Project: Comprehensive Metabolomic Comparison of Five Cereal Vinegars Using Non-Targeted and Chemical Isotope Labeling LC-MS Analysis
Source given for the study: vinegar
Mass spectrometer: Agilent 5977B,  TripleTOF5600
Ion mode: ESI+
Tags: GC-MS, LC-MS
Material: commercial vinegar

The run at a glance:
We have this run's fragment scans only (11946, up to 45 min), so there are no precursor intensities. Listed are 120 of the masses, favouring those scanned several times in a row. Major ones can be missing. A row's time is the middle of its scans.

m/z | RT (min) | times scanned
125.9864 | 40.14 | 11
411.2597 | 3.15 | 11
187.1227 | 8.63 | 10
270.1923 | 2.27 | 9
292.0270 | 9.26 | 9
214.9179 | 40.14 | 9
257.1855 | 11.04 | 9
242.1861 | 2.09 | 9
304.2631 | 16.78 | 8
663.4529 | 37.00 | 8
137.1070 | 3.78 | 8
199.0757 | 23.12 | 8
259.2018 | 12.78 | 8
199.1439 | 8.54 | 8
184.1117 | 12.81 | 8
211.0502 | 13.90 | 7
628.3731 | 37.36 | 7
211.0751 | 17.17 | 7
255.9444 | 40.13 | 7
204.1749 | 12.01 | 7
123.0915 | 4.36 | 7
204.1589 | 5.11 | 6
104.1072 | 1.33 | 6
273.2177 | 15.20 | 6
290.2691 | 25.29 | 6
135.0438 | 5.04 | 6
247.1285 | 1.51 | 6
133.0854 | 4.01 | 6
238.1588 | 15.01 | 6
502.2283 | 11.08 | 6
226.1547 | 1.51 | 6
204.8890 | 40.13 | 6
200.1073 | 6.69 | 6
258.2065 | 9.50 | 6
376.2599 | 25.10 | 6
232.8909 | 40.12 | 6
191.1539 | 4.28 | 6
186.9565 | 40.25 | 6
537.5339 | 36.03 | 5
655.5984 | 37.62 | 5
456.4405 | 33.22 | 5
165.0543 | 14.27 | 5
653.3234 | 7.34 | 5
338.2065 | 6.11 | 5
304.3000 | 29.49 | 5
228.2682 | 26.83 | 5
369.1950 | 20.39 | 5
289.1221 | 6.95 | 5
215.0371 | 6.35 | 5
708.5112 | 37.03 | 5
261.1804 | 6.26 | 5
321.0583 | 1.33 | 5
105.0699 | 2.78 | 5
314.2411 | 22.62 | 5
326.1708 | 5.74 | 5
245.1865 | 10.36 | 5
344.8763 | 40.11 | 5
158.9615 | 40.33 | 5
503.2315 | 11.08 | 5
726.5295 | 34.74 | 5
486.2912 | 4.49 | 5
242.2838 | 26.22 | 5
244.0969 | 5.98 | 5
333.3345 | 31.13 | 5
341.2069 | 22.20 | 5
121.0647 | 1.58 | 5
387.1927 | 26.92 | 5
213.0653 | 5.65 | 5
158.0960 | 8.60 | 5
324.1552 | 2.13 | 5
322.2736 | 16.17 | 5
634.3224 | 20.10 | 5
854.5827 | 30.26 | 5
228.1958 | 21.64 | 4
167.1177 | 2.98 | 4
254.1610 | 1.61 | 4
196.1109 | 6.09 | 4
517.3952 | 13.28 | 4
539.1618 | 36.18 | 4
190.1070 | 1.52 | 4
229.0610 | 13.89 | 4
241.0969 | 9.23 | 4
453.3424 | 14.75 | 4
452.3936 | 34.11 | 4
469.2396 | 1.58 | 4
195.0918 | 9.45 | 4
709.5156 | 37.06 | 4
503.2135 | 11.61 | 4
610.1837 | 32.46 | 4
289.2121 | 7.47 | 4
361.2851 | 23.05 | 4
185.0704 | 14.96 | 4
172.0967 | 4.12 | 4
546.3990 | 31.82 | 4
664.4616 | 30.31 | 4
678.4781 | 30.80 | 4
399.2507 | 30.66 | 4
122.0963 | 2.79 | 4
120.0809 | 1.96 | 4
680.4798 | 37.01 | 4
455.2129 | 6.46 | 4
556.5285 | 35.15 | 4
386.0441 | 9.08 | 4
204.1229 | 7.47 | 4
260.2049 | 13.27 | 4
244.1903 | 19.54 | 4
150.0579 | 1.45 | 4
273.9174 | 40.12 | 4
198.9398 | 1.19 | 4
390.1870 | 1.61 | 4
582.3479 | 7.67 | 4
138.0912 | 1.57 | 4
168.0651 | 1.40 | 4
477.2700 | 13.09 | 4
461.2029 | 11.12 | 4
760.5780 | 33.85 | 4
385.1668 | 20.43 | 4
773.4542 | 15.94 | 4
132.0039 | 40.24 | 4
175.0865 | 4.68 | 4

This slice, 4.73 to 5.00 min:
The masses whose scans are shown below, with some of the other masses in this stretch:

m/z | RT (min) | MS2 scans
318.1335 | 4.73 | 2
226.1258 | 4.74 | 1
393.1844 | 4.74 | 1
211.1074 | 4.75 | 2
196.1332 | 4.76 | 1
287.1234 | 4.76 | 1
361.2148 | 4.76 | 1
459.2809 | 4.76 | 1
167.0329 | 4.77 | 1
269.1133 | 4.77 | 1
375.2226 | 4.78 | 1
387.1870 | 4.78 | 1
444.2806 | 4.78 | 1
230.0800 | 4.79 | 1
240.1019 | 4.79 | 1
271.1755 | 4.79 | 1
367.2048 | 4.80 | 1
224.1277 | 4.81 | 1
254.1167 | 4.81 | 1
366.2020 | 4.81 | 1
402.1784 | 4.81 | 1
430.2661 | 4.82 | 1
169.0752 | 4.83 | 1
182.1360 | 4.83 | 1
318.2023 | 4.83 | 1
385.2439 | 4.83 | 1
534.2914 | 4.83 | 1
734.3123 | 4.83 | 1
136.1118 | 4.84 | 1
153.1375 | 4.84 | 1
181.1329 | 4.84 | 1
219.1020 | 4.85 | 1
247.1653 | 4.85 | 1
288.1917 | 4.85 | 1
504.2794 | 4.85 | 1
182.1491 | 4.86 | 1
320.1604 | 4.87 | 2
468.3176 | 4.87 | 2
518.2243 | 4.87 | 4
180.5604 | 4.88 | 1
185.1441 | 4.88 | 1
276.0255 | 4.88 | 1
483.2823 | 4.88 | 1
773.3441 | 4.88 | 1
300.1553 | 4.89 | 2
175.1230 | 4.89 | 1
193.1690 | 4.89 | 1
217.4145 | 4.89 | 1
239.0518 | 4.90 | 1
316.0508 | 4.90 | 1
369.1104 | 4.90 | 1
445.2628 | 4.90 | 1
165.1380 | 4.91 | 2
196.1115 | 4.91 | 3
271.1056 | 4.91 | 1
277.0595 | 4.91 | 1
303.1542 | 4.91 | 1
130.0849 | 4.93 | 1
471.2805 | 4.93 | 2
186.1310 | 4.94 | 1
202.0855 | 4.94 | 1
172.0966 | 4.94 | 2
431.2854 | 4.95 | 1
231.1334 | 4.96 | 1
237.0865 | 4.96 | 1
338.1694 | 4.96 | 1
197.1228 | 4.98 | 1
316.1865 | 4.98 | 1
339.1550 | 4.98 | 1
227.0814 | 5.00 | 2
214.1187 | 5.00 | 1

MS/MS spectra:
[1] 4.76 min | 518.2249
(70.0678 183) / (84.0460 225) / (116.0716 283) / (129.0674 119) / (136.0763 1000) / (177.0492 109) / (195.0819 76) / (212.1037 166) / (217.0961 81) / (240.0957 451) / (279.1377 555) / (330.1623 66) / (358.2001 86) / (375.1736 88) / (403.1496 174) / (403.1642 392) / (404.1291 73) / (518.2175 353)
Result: C24H32N5O8+; most likely C24H31N5O8 as [M+H]+. No structure assigned. Class: Polypeptides.
Fragment ions:
116.0716 C5H10NO2+
136.0763 C8H10NO+
195.0819 C14H11O+
212.1037 C9H14N3O3+
279.1377 C19H19O2+
375.1736 C23H23N2O3+
403.1496 C20H23N2O7+
403.1642 C19H23N4O6+
Possible structures for C24H31N5O8 [M+H]+ (probability):
NC(=O)CCC(NC(=O)C1CCC(=O)N1)C(=O)NC(Cc1ccc(O)cc1)C(=O)N1CCCC1C(=O)O (in silico), p=0.14
none of these, p=0.86

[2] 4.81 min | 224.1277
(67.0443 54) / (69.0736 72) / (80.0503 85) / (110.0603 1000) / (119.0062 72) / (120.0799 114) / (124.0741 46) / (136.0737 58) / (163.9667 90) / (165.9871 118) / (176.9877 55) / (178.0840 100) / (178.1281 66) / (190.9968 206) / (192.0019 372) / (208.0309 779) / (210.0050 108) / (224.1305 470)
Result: Ion formula probably C12H18NO3+.

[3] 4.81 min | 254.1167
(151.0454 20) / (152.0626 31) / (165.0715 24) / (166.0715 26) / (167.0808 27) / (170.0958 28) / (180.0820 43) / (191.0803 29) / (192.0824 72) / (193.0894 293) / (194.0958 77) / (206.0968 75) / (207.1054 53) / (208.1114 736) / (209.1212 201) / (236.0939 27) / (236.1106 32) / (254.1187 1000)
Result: Ion formula C16H16NO2+; adduct and structure open.
Fragment ions:
180.0820 C13H10N+ (loss of C3H6O2)
192.0824 C14H10N+ (loss of C2H6O2)
193.0894 C14H11N+•
194.0958 C14H12N+ (loss of C2H4O2)
206.0968 C15H12N+ (loss of CH4O2)
208.1114 C15H14N+ (loss of CH2O2)
209.1212 C15H15N+•
254.1187 precursor

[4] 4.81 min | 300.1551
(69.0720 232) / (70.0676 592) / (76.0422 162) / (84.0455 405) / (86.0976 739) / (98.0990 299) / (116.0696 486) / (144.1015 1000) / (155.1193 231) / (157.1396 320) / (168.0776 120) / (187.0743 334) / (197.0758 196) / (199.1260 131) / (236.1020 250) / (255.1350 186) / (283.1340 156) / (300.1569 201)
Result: Ion formula probably C13H22N3O5+.
Fragment ions:
84.0455 C4H6NO+
86.0976 C5H12N+
144.1015 C7H14NO2+
155.1193 C8H15N2O+
168.0776 C7H10N3O2+
187.0743 C10H9N3O+•
236.1020 C11H14N3O3+
255.1350 C12H19N2O4+ (loss of CH3NO)
300.1569 precursor

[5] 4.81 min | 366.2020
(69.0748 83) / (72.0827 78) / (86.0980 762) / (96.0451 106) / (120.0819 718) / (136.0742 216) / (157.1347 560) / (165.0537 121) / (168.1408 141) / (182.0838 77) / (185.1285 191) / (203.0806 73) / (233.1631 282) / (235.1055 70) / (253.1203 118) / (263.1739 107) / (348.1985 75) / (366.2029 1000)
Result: Ion formula C18H28N3O5+; adduct and structure open.
Fragment ions:
96.0451 C5H6NO+
120.0819 C8H10N+
157.1347 C8H17N2O+
165.0537 C7H7N3O2+•
182.0838 C12H10N2+•
185.1285 C9H17N2O2+
203.0806 C11H11N2O2+
253.1203 C12H17N2O4+
366.2029 precursor

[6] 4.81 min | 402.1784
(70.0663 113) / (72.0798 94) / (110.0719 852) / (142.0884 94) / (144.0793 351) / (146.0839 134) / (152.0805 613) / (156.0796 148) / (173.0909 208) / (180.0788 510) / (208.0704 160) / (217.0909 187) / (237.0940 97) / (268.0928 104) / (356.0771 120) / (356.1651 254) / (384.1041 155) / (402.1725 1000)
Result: Low-mass fragments fit 70.0663 C4H8N+. No formula scored well. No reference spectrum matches.

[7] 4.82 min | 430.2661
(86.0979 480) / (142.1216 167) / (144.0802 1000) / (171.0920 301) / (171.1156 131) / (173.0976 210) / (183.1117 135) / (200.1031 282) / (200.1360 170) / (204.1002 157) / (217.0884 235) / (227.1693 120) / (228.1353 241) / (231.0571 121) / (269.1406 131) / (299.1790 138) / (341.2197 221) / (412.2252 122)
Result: Low-mass fragments fit 171.0920 C11H11N2+. No formula scored well. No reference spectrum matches.

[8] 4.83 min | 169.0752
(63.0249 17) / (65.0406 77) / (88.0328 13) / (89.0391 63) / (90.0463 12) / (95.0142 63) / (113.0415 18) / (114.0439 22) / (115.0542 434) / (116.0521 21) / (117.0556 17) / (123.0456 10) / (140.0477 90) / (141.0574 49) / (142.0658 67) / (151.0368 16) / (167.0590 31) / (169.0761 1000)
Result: Ion formula probably C11H9N2+. This spectrum alone may not be enough to confirm it.
Fragment ions:
89.0391 C7H5+ (loss of C4H4N2)
115.0542 C9H7+ (loss of C2H2N2)
141.0574 C10H7N+•
142.0658 C10H8N+ (loss of HCN)
169.0761 precursor

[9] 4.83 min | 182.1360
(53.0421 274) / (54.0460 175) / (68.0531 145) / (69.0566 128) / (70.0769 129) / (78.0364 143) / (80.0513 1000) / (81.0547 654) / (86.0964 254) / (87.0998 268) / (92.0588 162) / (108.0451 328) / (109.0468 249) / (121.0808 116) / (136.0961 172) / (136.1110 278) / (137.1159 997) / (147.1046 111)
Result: Ion formula C10H17N2O+; adduct and structure open. The selected precursor is its M+1 isotope peak.

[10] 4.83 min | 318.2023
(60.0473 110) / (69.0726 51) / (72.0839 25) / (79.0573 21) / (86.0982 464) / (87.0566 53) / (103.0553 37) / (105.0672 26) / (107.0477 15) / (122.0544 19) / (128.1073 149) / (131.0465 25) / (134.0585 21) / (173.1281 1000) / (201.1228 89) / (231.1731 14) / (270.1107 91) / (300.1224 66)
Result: C14H28N3O5+; most likely C14H27N3O5 as [M+H]+. No structure assigned. Class: Carboxylic acids and derivatives.
Fragment ions:
87.0566 C3H7N2O+
128.1073 C7H14NO+
173.1281 C8H17N2O2+
201.1228 C9H17N2O3+
Possible structures for C14H27N3O5 [M+H]+ (probability):
Ser-Ile-Val, CCC(C)C(NC(=O)C(N)CO)C(=O)NC(C(=O)O)C(C)C, p=0.24
Ser-Leu-Val, CC(C)CC(NC(=O)C(N)CO)C(=O)NC(C(=O)O)C(C)C, p=0.11
none of these, p=0.65

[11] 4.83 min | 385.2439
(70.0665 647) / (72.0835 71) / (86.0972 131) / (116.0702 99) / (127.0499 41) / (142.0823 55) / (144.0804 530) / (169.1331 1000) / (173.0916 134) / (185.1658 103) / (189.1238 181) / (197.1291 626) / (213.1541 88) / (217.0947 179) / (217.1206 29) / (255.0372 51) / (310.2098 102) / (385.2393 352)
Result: C18H33N4O5+; most likely C18H32N4O5 as [M+H]+. No structure assigned.
Fragment ions:
70.0665 C4H8N+
86.0972 C5H12N+
116.0702 C5H10NO2+
127.0499 C5H7N2O2+
144.0804 C10H10N+
169.1331 C9H17N2O+
173.0916 C7H13N2O3+
185.1658 C10H21N2O+
189.1238 C8H17N2O3+
197.1291 C10H17N2O2+
217.0947 C7H13N4O4+
Possible structures for C18H32N4O5 [M+H]+ (probability):
CC(C)CC(NC(=O)C(NC(=O)C1CCCN1)C(C)C)C(=O)NCC(=O)O (in silico), p=0.09
CCC(C)C(NC(=O)C(NC(=O)C1CCCN1)C(C)C)C(=O)NCC(=O)O (in silico), p=0.06
none of these, p=0.85

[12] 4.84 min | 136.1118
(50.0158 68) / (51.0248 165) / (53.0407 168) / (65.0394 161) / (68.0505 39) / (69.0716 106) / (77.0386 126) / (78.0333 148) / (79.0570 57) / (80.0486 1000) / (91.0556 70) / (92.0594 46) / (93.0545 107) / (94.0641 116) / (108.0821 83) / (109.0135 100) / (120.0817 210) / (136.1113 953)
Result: Ion formula C9H14N+; adduct and structure open. Possibly formed in the source.
Fragment ions:
65.0394 C5H5+ (loss of C4H9N)
77.0386 C6H5+ (loss of C3H9N)
78.0333 C5H4N+ (loss of C4H10)
80.0486 C5H6N+ (loss of C4H8)
108.0821 C7H10N+ (loss of C2H4)
120.0817 C8H10N+ (loss of CH4)
136.1113 precursor

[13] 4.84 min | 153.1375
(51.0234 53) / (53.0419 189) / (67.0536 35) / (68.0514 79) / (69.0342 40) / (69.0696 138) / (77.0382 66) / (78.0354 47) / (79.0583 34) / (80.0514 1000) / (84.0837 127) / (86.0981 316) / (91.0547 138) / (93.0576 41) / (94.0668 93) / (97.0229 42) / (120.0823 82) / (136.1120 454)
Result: Neutral losses: NH3 to 136.1120. Low-mass fragments fit 136.1120 C9H14N+, 69.0696 C5H9+, 51.0234 C4H3+. No formula scored well. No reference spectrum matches.

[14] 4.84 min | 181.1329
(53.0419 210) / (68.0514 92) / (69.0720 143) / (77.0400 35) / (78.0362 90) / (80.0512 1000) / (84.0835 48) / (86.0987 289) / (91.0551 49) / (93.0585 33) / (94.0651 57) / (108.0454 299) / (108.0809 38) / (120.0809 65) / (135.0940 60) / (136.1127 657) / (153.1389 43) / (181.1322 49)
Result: Neutral losses: CH3NO to 136.1127. Low-mass fragments fit 136.1127 C9H14N+, 120.0809 C8H10N+, 108.0454 C6H6NO+, 94.0651 C6H8N+. No formula scored well. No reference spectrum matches.

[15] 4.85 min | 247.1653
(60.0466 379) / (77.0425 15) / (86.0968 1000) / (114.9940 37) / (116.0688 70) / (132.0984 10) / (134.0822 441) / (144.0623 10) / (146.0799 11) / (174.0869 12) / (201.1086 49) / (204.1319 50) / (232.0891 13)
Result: C11H23N2O4+; most likely C11H22N2O4 as [M+H]+. No structure assigned. Class: Carboxylic acids and derivatives. This scan alone may not settle the call.
Fragment ions:
86.0968 C5H12N+
134.0822 C5H12NO3+
Possible structures for C11H22N2O4 [M+H]+ (probability):
COC(C)C(NC(=O)C(N)CC(C)C)C(=O)O, p=0.05
CCOC(=O)C(CO)NC(=O)C(N)CC(C)C (in silico), p=0.04
COCCC(NC(=O)C(N)CC(C)C)C(=O)O, p=0.03
none of these, p=0.88

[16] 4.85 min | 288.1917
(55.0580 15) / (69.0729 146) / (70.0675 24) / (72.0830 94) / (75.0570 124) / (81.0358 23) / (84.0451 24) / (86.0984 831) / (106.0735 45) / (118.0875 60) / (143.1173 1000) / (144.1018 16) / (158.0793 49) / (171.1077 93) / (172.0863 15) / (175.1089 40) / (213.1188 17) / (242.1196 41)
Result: Ion formula C13H26N3O4+; adduct and structure open. This scan alone may not settle the call. Some main peaks are unassigned, so the spectrum may be mixed.

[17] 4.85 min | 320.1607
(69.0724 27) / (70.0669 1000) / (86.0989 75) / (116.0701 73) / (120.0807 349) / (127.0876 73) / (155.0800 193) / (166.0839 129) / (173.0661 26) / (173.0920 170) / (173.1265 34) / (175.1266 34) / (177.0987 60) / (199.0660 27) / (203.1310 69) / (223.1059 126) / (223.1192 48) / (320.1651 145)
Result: Ion formula probably C16H22N3O4+. This scan alone may not settle the call. Some main peaks are unassigned, so the spectrum may be mixed.

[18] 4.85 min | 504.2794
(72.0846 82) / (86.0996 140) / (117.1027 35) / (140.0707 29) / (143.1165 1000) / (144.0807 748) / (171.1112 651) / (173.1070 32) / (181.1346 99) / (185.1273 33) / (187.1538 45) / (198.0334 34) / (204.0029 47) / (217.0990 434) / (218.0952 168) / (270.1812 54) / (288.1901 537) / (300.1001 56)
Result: Ion formula probably C24H42NO10+. This spectrum alone may not be enough to confirm it. Some main peaks are unassigned, so the spectrum may be mixed.

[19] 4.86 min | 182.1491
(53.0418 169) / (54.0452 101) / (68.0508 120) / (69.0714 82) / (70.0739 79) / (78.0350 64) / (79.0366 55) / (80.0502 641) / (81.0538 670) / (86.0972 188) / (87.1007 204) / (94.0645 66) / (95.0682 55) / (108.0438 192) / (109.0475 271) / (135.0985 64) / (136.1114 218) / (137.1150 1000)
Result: No formula scored well. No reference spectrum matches.

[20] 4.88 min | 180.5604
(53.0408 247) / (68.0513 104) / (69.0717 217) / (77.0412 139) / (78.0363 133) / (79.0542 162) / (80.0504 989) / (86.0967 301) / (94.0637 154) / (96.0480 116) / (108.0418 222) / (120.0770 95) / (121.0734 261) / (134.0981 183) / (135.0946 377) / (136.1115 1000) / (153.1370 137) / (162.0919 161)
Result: No formula scored well. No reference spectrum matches.

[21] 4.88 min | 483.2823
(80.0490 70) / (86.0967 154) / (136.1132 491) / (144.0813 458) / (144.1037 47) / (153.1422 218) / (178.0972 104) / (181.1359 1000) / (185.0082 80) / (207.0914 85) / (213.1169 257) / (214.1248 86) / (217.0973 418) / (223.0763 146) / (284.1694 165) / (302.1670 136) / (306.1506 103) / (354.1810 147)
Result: Low-mass fragments fit 144.0813 C10H10N+, 136.1132 C9H14N+, 86.0967 C5H12N+. Often a marker: 86.0967 (leucine or isoleucine immonium); isomers are possible. No formula scored well. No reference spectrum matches.

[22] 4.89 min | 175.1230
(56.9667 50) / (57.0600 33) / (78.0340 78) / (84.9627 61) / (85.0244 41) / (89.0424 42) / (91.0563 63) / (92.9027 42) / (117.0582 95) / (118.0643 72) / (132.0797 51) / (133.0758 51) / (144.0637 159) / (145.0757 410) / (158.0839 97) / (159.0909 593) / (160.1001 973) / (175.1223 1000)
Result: C11H15N2+; most likely C11H14N2 as [M+H]+. No structure assigned.
Fragment ions:
78.0340 C5H4N+ (loss of C6H11N)
118.0643 C8H8N+ (loss of C3H7N)
133.0758 C8H9N2+ (loss of C3H6)
145.0757 C9H9N2+ (loss of C2H6)
159.0909 C10H11N2+ (loss of CH4)
160.1001 C10H12N2+•
175.1223 precursor
Possible structures for C11H14N2 [M+H]+ (probability):
1,2,5,6-tetramethylbenzimidazole, Cc1cc2nc(C)n(C)c2cc1C, p=0.23
none of these, p=0.77

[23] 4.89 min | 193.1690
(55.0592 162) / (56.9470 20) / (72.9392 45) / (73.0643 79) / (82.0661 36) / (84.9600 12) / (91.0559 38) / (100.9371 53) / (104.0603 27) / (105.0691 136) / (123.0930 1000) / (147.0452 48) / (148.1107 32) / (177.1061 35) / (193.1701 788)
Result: Formula candidates: C12H21N2+ 0.46. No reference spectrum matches.

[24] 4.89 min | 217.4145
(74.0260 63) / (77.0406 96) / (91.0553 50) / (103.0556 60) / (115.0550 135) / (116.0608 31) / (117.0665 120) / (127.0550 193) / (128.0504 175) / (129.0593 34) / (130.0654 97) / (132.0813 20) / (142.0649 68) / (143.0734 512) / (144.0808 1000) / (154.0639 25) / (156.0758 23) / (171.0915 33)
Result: No formula scored well. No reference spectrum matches.

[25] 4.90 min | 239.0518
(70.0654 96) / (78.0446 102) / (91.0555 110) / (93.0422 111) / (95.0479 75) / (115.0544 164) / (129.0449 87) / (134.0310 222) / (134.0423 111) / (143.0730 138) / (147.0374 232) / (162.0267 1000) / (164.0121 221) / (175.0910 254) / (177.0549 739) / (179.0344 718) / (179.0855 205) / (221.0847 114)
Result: Low-mass fragments fit 115.0544 C9H7+, 91.0555 C7H7+. No formula scored well. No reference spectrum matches.

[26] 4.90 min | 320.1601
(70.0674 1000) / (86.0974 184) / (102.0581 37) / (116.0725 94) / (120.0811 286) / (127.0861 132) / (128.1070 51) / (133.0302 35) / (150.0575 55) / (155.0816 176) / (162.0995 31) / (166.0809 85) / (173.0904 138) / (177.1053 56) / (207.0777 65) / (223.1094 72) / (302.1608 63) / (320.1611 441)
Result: Ion formula probably C16H22N3O4+. This scan alone may not settle the call.

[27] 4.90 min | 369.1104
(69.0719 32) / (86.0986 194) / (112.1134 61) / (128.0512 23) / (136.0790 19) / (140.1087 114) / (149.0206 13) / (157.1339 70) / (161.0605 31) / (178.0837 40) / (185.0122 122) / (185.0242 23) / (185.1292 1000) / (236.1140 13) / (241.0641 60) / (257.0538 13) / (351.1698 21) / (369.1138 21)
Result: Low-mass fragments fit 112.1134 C7H14N+. Formula candidates: C16H21N2O6S+ 0.10. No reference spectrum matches.

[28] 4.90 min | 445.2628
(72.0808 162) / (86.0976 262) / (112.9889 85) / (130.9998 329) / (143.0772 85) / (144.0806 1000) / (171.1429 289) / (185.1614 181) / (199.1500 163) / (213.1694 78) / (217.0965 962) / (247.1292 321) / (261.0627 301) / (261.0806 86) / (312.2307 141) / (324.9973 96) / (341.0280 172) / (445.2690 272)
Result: Low-mass fragments fit 144.0806 C10H10N+, 86.0976 C5H12N+, 72.0808 C4H10N+. Often a marker: 86.0976 (leucine or isoleucine immonium); isomers are possible. No formula scored well. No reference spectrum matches.

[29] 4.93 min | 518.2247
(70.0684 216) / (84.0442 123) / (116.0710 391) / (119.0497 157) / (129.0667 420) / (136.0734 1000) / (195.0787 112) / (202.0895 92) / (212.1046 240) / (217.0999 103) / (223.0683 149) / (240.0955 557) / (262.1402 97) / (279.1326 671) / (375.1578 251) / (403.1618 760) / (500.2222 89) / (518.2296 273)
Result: C24H32N5O8+; most likely C24H31N5O8 as [M+H]+. No structure assigned. Class: Polypeptides.
Fragment ions:
84.0442 C4H6NO+
116.0710 C5H10NO2+
119.0497 C8H7O+
129.0667 C5H9N2O2+
195.0787 C12H9N3+•
223.0683 C5H11N4O6+
240.0955 C5H14N5O6+
262.1402 C10H20N3O5+
375.1578 C19H23N2O6+
403.1618 C19H23N4O6+
518.2296 precursor
Possible structures for C24H31N5O8 [M+H]+ (probability):
NC(=O)CCC(NC(=O)C1CCC(=O)N1)C(=O)NC(Cc1ccc(O)cc1)C(=O)N1CCCC1C(=O)O (in silico), p=0.14
none of these, p=0.86

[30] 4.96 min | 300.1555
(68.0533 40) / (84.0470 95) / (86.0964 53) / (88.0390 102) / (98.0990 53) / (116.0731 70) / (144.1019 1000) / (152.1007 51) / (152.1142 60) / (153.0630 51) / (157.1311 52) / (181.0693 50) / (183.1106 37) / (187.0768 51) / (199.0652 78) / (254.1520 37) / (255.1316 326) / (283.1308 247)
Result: C13H22N3O5+; most likely C13H21N3O5 as [M+H]+. No structure assigned.
Fragment ions:
86.0964 C5H12N+
88.0390 C3H6NO2+
144.1019 C7H14NO2+
187.0768 C12H11O2+
283.1308 C13H19N2O5+ (loss of NH3)

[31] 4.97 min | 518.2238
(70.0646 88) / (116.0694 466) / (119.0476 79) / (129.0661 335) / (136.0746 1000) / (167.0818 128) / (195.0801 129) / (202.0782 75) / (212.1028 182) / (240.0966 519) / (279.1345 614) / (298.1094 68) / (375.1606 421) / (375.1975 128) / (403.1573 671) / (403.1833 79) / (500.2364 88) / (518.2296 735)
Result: C24H32N5O8+; most likely C24H31N5O8 as [M+H]+. No structure assigned. Class: Polypeptides.
Fragment ions:
70.0646 C4H8N+
129.0661 C5H9N2O2+
136.0746 C6H8N4+•
167.0818 C8H11N2O2+
195.0801 C14H11O+
212.1028 C9H14N3O3+
279.1345 C14H19N2O4+
298.1094 C17H16NO4+
375.1606 C22H21N3O3+•
375.1975 C23H25N3O2+•
403.1833 C16H27N4O8+
518.2296 precursor
Possible structures for C24H31N5O8 [M+H]+ (probability):
NC(=O)CCC(NC(=O)C1CCC(=O)N1)C(=O)NC(Cc1ccc(O)cc1)C(=O)N1CCCC1C(=O)O (in silico), p=0.14
none of these, p=0.86

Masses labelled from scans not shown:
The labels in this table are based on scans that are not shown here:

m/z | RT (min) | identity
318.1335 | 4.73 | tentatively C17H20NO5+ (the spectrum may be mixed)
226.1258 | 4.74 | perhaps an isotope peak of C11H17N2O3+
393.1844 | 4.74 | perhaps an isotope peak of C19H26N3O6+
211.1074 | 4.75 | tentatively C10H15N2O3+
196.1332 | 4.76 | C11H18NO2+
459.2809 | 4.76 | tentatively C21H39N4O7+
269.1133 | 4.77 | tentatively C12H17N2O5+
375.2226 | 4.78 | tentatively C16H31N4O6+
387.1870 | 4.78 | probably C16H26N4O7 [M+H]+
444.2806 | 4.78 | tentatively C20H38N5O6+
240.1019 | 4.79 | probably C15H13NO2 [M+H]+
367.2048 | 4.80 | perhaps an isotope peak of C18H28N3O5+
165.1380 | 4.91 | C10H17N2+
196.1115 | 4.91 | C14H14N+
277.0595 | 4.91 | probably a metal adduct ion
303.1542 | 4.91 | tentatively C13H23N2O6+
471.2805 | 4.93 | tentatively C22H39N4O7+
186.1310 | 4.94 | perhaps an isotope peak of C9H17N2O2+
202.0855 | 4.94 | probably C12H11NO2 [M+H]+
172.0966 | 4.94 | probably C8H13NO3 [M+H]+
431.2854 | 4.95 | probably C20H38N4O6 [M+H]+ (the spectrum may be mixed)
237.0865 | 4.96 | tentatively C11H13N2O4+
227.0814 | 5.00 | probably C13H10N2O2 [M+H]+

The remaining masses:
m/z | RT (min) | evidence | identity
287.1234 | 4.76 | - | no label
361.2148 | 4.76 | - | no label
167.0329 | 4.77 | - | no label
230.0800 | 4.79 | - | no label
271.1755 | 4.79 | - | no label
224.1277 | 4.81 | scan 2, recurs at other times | tentatively C12H18NO3+ (perhaps background, or a peak's tail)
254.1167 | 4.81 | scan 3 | C16H16NO2+
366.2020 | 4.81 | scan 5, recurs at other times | C18H28N3O5+ (perhaps background, or a peak's tail)
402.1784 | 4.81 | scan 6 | no label
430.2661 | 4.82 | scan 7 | no label
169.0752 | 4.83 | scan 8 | tentatively C11H9N2+
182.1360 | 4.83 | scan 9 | perhaps an isotope peak of C10H17N2O+
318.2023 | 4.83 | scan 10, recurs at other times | probably C14H27N3O5 [M+H]+ (perhaps background, or a peak's tail)
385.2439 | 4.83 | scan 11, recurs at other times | probably C18H32N4O5 [M+H]+ (perhaps background, or a peak's tail)
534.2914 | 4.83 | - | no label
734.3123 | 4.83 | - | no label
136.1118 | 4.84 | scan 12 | probably C9H14N+
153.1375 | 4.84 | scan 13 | no label
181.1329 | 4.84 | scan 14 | no label
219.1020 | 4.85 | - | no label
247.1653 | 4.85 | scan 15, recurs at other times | probably C11H22N2O4 [M+H]+ (perhaps background, or a peak's tail)
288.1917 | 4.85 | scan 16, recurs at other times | probably C13H26N3O4+ (the spectrum may be mixed) (perhaps background, or a peak's tail)
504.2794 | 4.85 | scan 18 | tentatively C24H42NO10+ (the spectrum may be mixed)
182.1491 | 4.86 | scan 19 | no label
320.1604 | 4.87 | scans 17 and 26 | tentatively C16H22N3O4+ (the spectrum may be mixed)
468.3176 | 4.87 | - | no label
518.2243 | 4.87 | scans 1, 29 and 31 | probably C24H31N5O8 [M+H]+
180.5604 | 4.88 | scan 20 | no label
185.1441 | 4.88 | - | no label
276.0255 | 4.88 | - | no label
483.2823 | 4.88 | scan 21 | no label
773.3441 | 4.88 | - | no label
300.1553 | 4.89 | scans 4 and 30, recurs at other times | probably C13H21N3O5 [M+H]+ (perhaps background, or a peak's tail)
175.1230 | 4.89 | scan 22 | probably C11H14N2 [M+H]+
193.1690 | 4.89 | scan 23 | no label
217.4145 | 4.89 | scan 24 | no label
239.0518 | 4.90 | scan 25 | no label
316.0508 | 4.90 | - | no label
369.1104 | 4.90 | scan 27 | no label
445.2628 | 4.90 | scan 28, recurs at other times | no label (perhaps background, or a peak's tail)
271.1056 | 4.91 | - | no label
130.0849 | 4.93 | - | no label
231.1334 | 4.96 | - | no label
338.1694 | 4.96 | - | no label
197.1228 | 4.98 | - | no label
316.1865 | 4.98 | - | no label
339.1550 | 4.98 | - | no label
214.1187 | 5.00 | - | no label